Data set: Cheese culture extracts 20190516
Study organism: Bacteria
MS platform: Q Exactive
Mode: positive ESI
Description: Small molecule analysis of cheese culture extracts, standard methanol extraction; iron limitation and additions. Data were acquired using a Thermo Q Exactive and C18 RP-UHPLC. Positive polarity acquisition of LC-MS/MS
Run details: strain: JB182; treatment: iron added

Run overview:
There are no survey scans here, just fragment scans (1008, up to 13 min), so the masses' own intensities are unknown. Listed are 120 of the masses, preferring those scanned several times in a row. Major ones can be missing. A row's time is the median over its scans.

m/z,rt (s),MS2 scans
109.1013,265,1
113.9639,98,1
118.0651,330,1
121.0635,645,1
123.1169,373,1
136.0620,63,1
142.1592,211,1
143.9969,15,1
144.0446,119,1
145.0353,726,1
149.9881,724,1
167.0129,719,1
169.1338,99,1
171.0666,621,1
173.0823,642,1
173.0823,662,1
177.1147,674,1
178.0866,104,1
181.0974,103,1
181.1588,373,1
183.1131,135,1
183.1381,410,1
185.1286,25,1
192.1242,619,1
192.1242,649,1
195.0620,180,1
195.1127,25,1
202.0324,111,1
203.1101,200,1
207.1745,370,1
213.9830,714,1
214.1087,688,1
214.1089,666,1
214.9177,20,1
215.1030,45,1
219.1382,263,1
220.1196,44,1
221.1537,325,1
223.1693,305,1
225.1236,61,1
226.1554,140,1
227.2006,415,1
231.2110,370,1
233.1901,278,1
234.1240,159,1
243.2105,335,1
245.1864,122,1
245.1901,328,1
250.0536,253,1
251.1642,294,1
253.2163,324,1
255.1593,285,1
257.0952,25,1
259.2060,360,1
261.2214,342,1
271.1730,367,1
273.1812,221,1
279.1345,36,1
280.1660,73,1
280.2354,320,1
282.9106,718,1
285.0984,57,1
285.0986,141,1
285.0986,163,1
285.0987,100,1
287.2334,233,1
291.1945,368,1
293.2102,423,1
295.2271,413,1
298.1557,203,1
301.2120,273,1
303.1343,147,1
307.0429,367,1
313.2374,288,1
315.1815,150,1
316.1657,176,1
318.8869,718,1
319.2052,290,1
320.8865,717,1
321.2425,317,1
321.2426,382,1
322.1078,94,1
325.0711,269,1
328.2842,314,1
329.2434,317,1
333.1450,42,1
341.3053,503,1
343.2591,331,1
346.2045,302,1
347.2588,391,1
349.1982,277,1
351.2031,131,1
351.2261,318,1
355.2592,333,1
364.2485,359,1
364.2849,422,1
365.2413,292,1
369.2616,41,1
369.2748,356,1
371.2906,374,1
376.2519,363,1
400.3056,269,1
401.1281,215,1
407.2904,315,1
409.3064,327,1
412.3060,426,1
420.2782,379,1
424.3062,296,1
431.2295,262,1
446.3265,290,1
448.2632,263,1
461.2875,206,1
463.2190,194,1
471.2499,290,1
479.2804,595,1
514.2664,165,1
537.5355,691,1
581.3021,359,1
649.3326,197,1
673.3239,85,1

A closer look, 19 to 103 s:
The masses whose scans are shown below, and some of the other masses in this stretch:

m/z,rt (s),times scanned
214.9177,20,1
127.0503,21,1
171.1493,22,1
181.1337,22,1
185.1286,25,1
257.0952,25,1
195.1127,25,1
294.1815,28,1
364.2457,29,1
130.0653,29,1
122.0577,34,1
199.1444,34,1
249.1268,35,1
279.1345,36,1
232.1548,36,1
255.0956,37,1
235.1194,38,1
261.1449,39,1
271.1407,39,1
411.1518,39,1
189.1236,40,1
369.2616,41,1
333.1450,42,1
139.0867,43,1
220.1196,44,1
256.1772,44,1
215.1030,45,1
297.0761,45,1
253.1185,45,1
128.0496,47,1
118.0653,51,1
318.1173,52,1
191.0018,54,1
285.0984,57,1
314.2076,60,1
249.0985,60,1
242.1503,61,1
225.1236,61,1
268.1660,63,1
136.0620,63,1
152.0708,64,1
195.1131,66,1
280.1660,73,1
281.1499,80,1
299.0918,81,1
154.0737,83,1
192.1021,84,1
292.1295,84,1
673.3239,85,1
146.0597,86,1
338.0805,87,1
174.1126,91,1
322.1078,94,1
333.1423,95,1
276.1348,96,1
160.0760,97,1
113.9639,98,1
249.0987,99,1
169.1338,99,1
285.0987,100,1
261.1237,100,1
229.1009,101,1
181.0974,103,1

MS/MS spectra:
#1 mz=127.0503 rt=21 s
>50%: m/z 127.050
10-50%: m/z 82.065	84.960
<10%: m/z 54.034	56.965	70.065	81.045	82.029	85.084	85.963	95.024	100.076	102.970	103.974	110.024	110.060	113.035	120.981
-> C5H7N2O2+; most likely C5H6N2O2 as [M+H]+. No structure assigned.

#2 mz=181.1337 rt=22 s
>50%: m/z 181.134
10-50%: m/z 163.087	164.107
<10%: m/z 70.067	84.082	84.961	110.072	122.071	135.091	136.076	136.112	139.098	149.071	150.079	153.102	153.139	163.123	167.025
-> C10H17N2O+; most likely C10H16N2O as [M+H]+. No structure assigned.
Annotated peaks: 181.134 C10H17N2O+ (precursor); 164.107 C10H14NO+ (NH3 lost); 163.123 C10H15N2+ (H2O lost); 153.139 C9H17N2+ (CO lost); 153.102 C8H13N2O+ (C2H4 lost); 136.112 C9H14N+ (CH3NO lost); 136.076 C8H10NO+ (C2H7N lost); 135.091 C8H11N2+ (C2H6O lost)

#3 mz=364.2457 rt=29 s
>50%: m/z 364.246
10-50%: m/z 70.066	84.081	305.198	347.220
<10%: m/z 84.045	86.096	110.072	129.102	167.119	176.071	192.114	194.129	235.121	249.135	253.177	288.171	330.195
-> Mass differences fit NH3 to 347.220. By mass alone: 129.102 C6H13N2O+, 110.072 C5H8N3+, 86.096 C5H12N+, 84.081 C5H10N+, 84.045 C4H6NO+, 70.066 C4H8N+. Often a marker: 110.072 (histidine immonium), 86.096 (leucine or isoleucine immonium), 84.081 (lysine or pipecolate immonium); isomers are possible. Tentative formulas, best first: C17H30N7O2+ 0.39. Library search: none.

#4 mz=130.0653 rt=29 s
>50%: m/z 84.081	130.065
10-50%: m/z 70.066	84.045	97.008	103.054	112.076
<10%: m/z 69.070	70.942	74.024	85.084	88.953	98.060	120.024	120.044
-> Best ion formula, uncertain: C9H8N+. Possibly formed in the source.

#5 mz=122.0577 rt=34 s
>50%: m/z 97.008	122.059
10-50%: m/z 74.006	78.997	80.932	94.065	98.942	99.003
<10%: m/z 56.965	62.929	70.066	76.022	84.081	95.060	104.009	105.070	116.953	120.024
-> By mass alone: 70.066 C4H8N+. No confident formula. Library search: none.

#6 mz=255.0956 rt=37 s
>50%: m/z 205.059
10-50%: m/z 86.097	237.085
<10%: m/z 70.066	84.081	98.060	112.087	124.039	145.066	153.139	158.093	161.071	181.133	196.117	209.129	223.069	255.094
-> Mass differences fit H2O to 237.085. By mass alone: 112.087 C5H10N3+, 98.060 C5H8NO+, 86.097 C5H12N+, 84.081 C5H10N+, 70.066 C4H8N+. Tentative formulas, best first: C9H16N2NaO5+ 0.26. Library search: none.

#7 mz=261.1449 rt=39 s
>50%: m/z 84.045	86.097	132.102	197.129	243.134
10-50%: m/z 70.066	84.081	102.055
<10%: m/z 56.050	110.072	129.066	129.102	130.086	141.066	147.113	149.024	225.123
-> [M+H]+ of C11H20N2O5; a weak lead is Glu-Leu, CC(C)CC(NC(=O)C(N)CCC(=O)O)C(=O)O or something close to it.
Possible structures for C11H20N2O5 [M+H]+ (probability): Glu-Leu, CC(C)CC(NC(=O)C(N)CCC(=O)O)C(=O)O (34%); glutamylisoleucine, CCC(C)C(NC(=O)C(N)CCC(=O)O)C(=O)O (4%); not listed (62%)
Annotated peaks: 243.134 C11H19N2O4+ (H2O lost); 225.123 C11H17N2O3+ (2 H2O lost); 197.129 C10H17N2O2+ (CH2O2 + H2O lost); 141.066 C6H9N2O2+; 132.102 C6H14NO2+; 129.102 C6H13N2O+; 129.066 C5H9N2O2+; 102.055 C4H8NO2+; 86.097 C5H12N+; 84.081 C5H10N+; 84.045 C4H6NO+; 70.066 C4H8N+

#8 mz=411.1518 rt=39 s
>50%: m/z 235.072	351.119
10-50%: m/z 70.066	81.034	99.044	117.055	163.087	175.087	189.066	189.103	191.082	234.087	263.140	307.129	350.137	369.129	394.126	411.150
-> Mass differences fit NH3 to 394.126. Tentative formulas, best first: C17H23N4O8+ 0.90. The first would be C17H22N4O8 as [M+H]+. Assuming C17H23N4O8+: peaks explained: 394.126 C17H20N3O8+, 369.129 C16H21N2O8+, 351.119 C16H19N2O7+, 307.129 C15H19N2O5+, 263.140 C14H19N2O3+, 235.072 C11H11N2O4+, 234.087 C11H12N3O3+, 191.082 C10H11N2O2+, 189.103 C11H13N2O+, 189.066 C10H9N2O2+, 175.087 C10H11N2O+, 163.087 C9H11N2O+, 117.055 C5H9O3+, 99.044 C5H7O2+, 81.034 C5H5O+, 70.066 C4H8N+. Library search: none.

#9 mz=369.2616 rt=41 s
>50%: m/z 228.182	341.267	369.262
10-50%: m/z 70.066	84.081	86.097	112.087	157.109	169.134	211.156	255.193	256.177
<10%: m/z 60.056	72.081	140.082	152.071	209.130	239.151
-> Best ion formula, uncertain: C17H33N6O3+. This ion alone may not settle the call.
Annotated peaks: 369.262 C17H33N6O3+ (precursor); 341.267 C16H33N6O2+ (CO lost); 256.177 C11H22N5O2+; 255.193 C11H23N6O+; 239.151 C11H19N4O2+; 228.182 C10H22N5O+; 211.156 C10H19N4O+; 209.130 C11H17N2O2+; 169.134 C9H17N2O+; 157.109 C6H13N4O+; 152.071 C8H10NO2+; 140.082 C6H10N3O+; 112.087 C5H10N3+; 86.097 C5H12N+; 84.081 C5H10N+; 72.081 C4H10N+; 70.066 C4H8N+

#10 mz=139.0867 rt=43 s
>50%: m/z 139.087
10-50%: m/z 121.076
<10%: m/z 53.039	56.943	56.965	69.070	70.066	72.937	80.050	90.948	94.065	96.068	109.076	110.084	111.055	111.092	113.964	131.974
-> Mass differences fit H2O to 121.076, CH2O to 109.076. By mass alone: 121.076 C7H9N2+, 111.092 C6H11N2+, 111.055 C5H7N2O+, 109.076 C6H9N2+, 94.065 C6H8N+, 80.050 C5H6N+, 70.066 C4H8N+, 53.039 C4H5+. No confident formula. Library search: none.

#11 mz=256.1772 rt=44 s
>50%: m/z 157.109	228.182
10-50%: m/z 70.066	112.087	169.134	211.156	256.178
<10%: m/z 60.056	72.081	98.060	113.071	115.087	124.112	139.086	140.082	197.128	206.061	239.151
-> Best ion formula, uncertain: C11H22N5O2+.
Annotated peaks: 256.178 C11H22N5O2+ (precursor); 228.182 C10H22N5O+ (CO lost); 211.156 C10H19N4O+ (CH3NO lost); 197.128 C10H17N2O2+ (CH5N3 lost); 169.134 C9H17N2O+ (C2H5N3O lost); 157.109 C6H13N4O+ (C5H9NO lost); 140.082 C6H10N3O+; 139.086 C7H11N2O+; 124.112 C8H14N+; 115.087 C5H11N2O+; 113.071 C5H9N2O+; 112.087 C5H10N3+; 98.060 C5H8NO+; 70.066 C4H8N+

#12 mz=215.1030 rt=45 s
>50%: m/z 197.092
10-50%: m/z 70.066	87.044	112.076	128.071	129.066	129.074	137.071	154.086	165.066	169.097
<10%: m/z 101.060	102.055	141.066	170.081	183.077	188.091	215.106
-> The ion is C9H15N2O4+.
Annotated peaks: 197.092 C9H13N2O3+ (H2O lost); 188.091 C8H14NO4+ (HCN lost); 183.077 C8H11N2O3+ (CH4O lost); 170.081 C8H12NO3+ (CH3NO lost); 169.097 C8H13N2O2+ (CH2O2 lost); 165.066 C8H9N2O2+; 154.086 C8H12NO2+ (CH3NO2 lost); 141.066 C6H9N2O2+ (C3H6O2 lost); 137.071 C7H9N2O+ (C2H6O3 lost); 129.066 C5H9N2O2+ (C4H6O2 lost); 128.071 C6H10NO2+ (C3H5NO2 lost); 112.076 C6H10NO+; 102.055 C4H8NO2+; 101.060 C5H9O2+; 87.044 C4H7O2+; 70.066 C4H8N+

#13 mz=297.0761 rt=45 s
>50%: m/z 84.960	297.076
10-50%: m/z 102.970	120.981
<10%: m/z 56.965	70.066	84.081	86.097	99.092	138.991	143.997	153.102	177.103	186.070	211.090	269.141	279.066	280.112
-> Mass differences fit H2O to 279.066. By mass alone: 70.066 C4H8N+. No confident formula. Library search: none.

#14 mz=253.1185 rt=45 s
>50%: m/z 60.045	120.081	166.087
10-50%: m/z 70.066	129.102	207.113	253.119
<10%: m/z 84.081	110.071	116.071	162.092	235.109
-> [M+H]+, C12H16N2O4, c1ccccc1CC(NC(=O)C(N)CO)C(=O)O, Ser-phe [level 2].
Annotated peaks: 253.119 C12H17N2O4+ (precursor); 235.109 C12H15N2O3+ (H2O lost); 207.113 C11H15N2O2+ (CH2O2 lost); 166.087 C9H12NO2+ (piece *NC(Cc1ccccc1)C(=O)O); 162.092 C10H12NO+ (C2H5NO3 lost); 129.102 C6H13N2O+; 120.081 C8H10N+ phenylalanine immonium; 84.081 C5H10N+; 70.066 C4H8N+; 60.045 C2H6NO+

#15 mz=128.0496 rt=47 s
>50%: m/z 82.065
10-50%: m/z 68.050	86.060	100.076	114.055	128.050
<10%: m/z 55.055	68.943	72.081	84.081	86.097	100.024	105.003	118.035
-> The ion is C9H6N+. This ion alone may not settle the call. Some main peaks are unassigned, so the spectrum may be mixed.

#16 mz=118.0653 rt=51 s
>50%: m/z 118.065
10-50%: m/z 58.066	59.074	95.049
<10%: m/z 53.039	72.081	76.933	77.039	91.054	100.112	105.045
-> The ion is C8H8N+.

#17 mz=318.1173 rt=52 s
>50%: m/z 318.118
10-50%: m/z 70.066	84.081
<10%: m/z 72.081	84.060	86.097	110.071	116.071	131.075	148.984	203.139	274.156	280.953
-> C12H17N5NaO4+; most likely C12H17N5O4 as [M+Na]+. No structure assigned. This ion alone may not settle the call.
Annotated peaks: 318.118 C12H17N5NaO4+ (precursor); 116.071 C5H10NO2+; 110.071 C5H8N3+; 86.097 C5H12N+; 84.081 C5H10N+; 72.081 C4H10N+; 70.066 C4H8N+

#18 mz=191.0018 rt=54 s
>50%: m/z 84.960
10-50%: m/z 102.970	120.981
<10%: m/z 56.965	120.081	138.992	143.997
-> Likely inorganic or metal-containing ion.

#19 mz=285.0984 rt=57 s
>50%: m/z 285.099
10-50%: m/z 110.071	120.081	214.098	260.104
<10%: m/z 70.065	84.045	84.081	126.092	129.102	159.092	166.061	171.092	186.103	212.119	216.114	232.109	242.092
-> By mass alone: 171.092 C11H11N2+, 159.092 C10H11N2+, 129.102 C6H13N2O+, 126.092 C7H12NO+, 120.081 C8H10N+, 110.071 C5H8N3+, 84.081 C5H10N+, 84.045 C4H6NO+, 70.065 C4H8N+. Often a marker: 120.081 (phenylalanine immonium), 110.071 (histidine immonium), 84.081 (lysine or pipecolate immonium); isomers are possible. No confident formula. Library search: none.

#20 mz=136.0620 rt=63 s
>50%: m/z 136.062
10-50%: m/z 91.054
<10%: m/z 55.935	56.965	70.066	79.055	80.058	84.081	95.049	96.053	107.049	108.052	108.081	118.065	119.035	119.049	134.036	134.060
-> Best ion formula, uncertain: C5H6N5+.

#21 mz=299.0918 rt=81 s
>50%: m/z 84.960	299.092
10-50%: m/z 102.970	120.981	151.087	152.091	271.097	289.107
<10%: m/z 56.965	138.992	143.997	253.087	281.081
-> Likely calcium adduct ion: CaC11H19N2O5+.

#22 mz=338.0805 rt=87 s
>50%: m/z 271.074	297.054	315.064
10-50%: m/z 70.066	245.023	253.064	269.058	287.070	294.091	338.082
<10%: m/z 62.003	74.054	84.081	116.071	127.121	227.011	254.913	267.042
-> Mass differences fit CO2 to 294.091. By mass alone: 84.081 C5H10N+, 70.066 C4H8N+. No confident formula. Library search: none.

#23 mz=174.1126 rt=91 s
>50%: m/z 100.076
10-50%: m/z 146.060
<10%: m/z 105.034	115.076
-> C8H16NO3+; most likely C8H15NO3 as [M+H]+. No structure assigned.
Annotated peaks: 115.076 C6H11O2+ (C2H5NO lost); 100.076 C5H10NO+ (C3H6O2 lost)

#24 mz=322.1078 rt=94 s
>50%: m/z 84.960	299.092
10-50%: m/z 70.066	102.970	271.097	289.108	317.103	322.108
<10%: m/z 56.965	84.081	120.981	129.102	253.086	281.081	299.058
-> Likely calcium adduct ion: CaC13H20N3O4+.

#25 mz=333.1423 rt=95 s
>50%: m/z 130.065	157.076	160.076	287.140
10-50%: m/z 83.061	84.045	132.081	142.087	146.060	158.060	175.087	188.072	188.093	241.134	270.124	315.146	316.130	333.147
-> By mass alone: 157.076 C10H9N2+, 142.087 C7H12NO2+, 132.081 C9H10N+, 130.065 C9H8N+, 84.045 C4H6NO+, 83.061 C4H7N2+. Often a marker: 130.065 (indole methylene); isomers are possible. No confident formula. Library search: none.

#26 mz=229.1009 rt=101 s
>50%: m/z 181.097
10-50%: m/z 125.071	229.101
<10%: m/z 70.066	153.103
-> [M+H]+ of C10H16N2O2S; a weak lead is cyclo(methionylpropyl), CSCCC1NC(=O)C2CCCN2C1=O or something close to it.
Annotated peaks: 229.101 C10H17N2O2S+ (precursor); 181.097 C9H13N2O2+ (CH4S lost); 153.103 C8H13N2O+ (C2H4OS lost); 125.071 C6H9N2O+; 70.066 C4H8N+

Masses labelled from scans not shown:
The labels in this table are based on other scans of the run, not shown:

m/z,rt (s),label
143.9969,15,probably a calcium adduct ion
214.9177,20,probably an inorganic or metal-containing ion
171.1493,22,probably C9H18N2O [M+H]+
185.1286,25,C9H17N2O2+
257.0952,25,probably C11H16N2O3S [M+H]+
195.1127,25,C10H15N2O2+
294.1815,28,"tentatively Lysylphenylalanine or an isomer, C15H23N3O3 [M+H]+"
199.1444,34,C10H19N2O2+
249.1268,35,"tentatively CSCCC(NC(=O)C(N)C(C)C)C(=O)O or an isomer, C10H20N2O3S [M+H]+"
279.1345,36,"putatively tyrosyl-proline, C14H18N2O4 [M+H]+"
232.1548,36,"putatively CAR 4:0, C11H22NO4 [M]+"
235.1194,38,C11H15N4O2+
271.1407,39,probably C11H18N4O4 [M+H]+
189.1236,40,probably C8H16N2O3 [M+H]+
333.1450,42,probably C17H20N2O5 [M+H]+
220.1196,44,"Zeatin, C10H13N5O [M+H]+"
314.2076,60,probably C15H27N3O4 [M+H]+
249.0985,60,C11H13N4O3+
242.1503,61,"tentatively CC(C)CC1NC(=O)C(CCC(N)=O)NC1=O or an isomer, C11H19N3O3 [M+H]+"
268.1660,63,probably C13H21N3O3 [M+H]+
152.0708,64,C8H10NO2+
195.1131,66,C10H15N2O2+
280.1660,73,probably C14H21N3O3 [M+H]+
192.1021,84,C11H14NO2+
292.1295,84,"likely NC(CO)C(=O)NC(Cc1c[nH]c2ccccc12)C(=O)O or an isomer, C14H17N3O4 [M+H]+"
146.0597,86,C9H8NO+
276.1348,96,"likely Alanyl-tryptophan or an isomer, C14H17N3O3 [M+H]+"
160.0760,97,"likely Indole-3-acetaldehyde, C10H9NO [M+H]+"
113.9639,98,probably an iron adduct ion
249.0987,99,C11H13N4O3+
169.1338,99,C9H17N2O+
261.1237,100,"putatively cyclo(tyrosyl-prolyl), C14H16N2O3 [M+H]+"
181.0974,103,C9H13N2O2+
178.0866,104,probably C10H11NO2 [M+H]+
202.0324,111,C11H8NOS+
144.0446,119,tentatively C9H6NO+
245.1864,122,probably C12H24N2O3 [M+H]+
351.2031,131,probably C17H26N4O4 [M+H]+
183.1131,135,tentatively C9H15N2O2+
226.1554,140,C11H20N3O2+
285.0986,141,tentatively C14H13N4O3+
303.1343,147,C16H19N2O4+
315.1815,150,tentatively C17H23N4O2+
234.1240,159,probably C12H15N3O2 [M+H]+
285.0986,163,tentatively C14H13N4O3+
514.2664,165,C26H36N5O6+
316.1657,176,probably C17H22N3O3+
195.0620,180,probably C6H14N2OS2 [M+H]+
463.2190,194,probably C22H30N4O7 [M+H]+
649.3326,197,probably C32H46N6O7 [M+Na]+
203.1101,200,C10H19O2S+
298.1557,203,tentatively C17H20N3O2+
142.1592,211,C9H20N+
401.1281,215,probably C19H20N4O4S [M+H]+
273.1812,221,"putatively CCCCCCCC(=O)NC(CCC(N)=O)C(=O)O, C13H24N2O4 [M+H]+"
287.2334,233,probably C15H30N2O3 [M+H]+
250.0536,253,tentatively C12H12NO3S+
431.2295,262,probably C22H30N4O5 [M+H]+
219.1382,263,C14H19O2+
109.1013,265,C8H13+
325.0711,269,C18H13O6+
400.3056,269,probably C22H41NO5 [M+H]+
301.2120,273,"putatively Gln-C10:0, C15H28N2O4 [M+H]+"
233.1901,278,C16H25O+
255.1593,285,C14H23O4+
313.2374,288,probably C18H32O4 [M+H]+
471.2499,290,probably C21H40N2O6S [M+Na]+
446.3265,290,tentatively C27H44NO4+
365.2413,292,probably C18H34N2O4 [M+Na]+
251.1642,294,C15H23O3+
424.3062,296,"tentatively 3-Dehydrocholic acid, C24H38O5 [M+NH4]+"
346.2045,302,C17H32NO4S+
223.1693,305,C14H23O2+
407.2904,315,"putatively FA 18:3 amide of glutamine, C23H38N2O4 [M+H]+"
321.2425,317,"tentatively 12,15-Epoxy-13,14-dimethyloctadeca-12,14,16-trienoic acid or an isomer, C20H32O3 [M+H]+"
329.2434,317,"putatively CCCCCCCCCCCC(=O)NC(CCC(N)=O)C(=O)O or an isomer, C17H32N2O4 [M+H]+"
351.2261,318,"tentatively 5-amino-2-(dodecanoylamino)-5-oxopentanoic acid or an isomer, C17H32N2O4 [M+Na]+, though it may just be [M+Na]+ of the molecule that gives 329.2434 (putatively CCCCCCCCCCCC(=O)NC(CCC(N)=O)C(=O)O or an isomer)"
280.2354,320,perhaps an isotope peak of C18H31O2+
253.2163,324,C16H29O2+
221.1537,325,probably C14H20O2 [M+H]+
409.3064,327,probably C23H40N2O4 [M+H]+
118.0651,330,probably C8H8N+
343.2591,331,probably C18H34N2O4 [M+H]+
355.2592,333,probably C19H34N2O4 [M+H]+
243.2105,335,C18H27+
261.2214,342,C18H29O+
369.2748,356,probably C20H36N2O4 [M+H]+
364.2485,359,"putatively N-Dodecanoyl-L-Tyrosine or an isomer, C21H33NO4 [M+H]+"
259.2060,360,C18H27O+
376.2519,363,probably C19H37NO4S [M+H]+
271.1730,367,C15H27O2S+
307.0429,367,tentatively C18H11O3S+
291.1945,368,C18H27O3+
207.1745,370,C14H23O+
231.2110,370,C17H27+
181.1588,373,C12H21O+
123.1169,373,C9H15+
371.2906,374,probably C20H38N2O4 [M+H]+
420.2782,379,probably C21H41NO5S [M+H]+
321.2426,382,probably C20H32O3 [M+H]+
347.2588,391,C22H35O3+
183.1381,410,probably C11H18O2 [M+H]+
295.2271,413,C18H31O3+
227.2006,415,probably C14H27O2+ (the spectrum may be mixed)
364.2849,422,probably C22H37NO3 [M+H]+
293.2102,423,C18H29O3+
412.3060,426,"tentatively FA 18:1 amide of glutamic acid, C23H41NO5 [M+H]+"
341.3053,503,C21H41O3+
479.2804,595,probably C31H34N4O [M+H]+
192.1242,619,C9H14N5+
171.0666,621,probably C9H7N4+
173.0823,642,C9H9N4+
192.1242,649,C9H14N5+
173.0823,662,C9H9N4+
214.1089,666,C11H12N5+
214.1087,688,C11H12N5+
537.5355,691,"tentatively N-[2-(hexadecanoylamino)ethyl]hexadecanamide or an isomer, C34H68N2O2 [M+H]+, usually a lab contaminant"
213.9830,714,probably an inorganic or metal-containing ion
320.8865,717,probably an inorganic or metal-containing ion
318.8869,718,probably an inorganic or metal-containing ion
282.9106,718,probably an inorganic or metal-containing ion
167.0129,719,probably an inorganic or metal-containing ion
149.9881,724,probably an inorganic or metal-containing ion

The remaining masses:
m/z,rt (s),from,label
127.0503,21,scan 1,probably C5H6N2O2 [M+H]+
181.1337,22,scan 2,probably C10H16N2O [M+H]+
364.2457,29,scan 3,unassigned
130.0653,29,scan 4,tentatively C9H8N+
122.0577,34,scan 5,unassigned
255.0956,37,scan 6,unassigned
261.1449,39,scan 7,"tentatively Glu-Leu or an isomer, C11H20N2O5 [M+H]+"
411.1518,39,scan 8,unassigned
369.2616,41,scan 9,tentatively C17H33N6O3+
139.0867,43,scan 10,unassigned
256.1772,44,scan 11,tentatively C11H22N5O2+
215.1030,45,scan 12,C9H15N2O4+
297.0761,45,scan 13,unassigned
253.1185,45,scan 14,"putatively Ser-phe, C12H16N2O4 [M+H]+"
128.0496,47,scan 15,probably C9H6N+ (the spectrum may be mixed)
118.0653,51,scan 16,probably C8H8N+
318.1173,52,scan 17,probably C12H17N5O4 [M+Na]+
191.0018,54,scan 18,probably an inorganic or metal-containing ion
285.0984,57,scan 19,unassigned
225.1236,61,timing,probably [M+H-NH3]+ of the molecule that gives 242.1503 (tentatively CC(C)CC1NC(=O)C(CCC(N)=O)NC1=O or an isomer)
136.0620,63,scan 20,tentatively C5H6N5+
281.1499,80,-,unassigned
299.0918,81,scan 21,probably a calcium adduct ion
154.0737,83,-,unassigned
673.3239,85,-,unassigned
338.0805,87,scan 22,unassigned
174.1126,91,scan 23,probably C8H15NO3 [M+H]+
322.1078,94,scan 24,probably a calcium adduct ion
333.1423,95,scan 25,unassigned
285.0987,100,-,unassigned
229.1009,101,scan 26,"tentatively cyclo(methionylpropyl) or an isomer, C10H16N2O2S [M+H]+"
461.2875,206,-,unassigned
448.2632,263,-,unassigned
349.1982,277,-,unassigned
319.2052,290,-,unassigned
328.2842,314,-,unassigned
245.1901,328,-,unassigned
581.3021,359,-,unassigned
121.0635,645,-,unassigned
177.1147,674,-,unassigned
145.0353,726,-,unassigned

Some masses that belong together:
- At 61 s, 2 masses probably come from one molecule, tentatively CC(C)CC1NC(=O)C(CCC(N)=O)NC1=O or an isomer (C11H19N3O3): 242.1503 [M+H]+ and 225.1236 [M+H-NH3]+.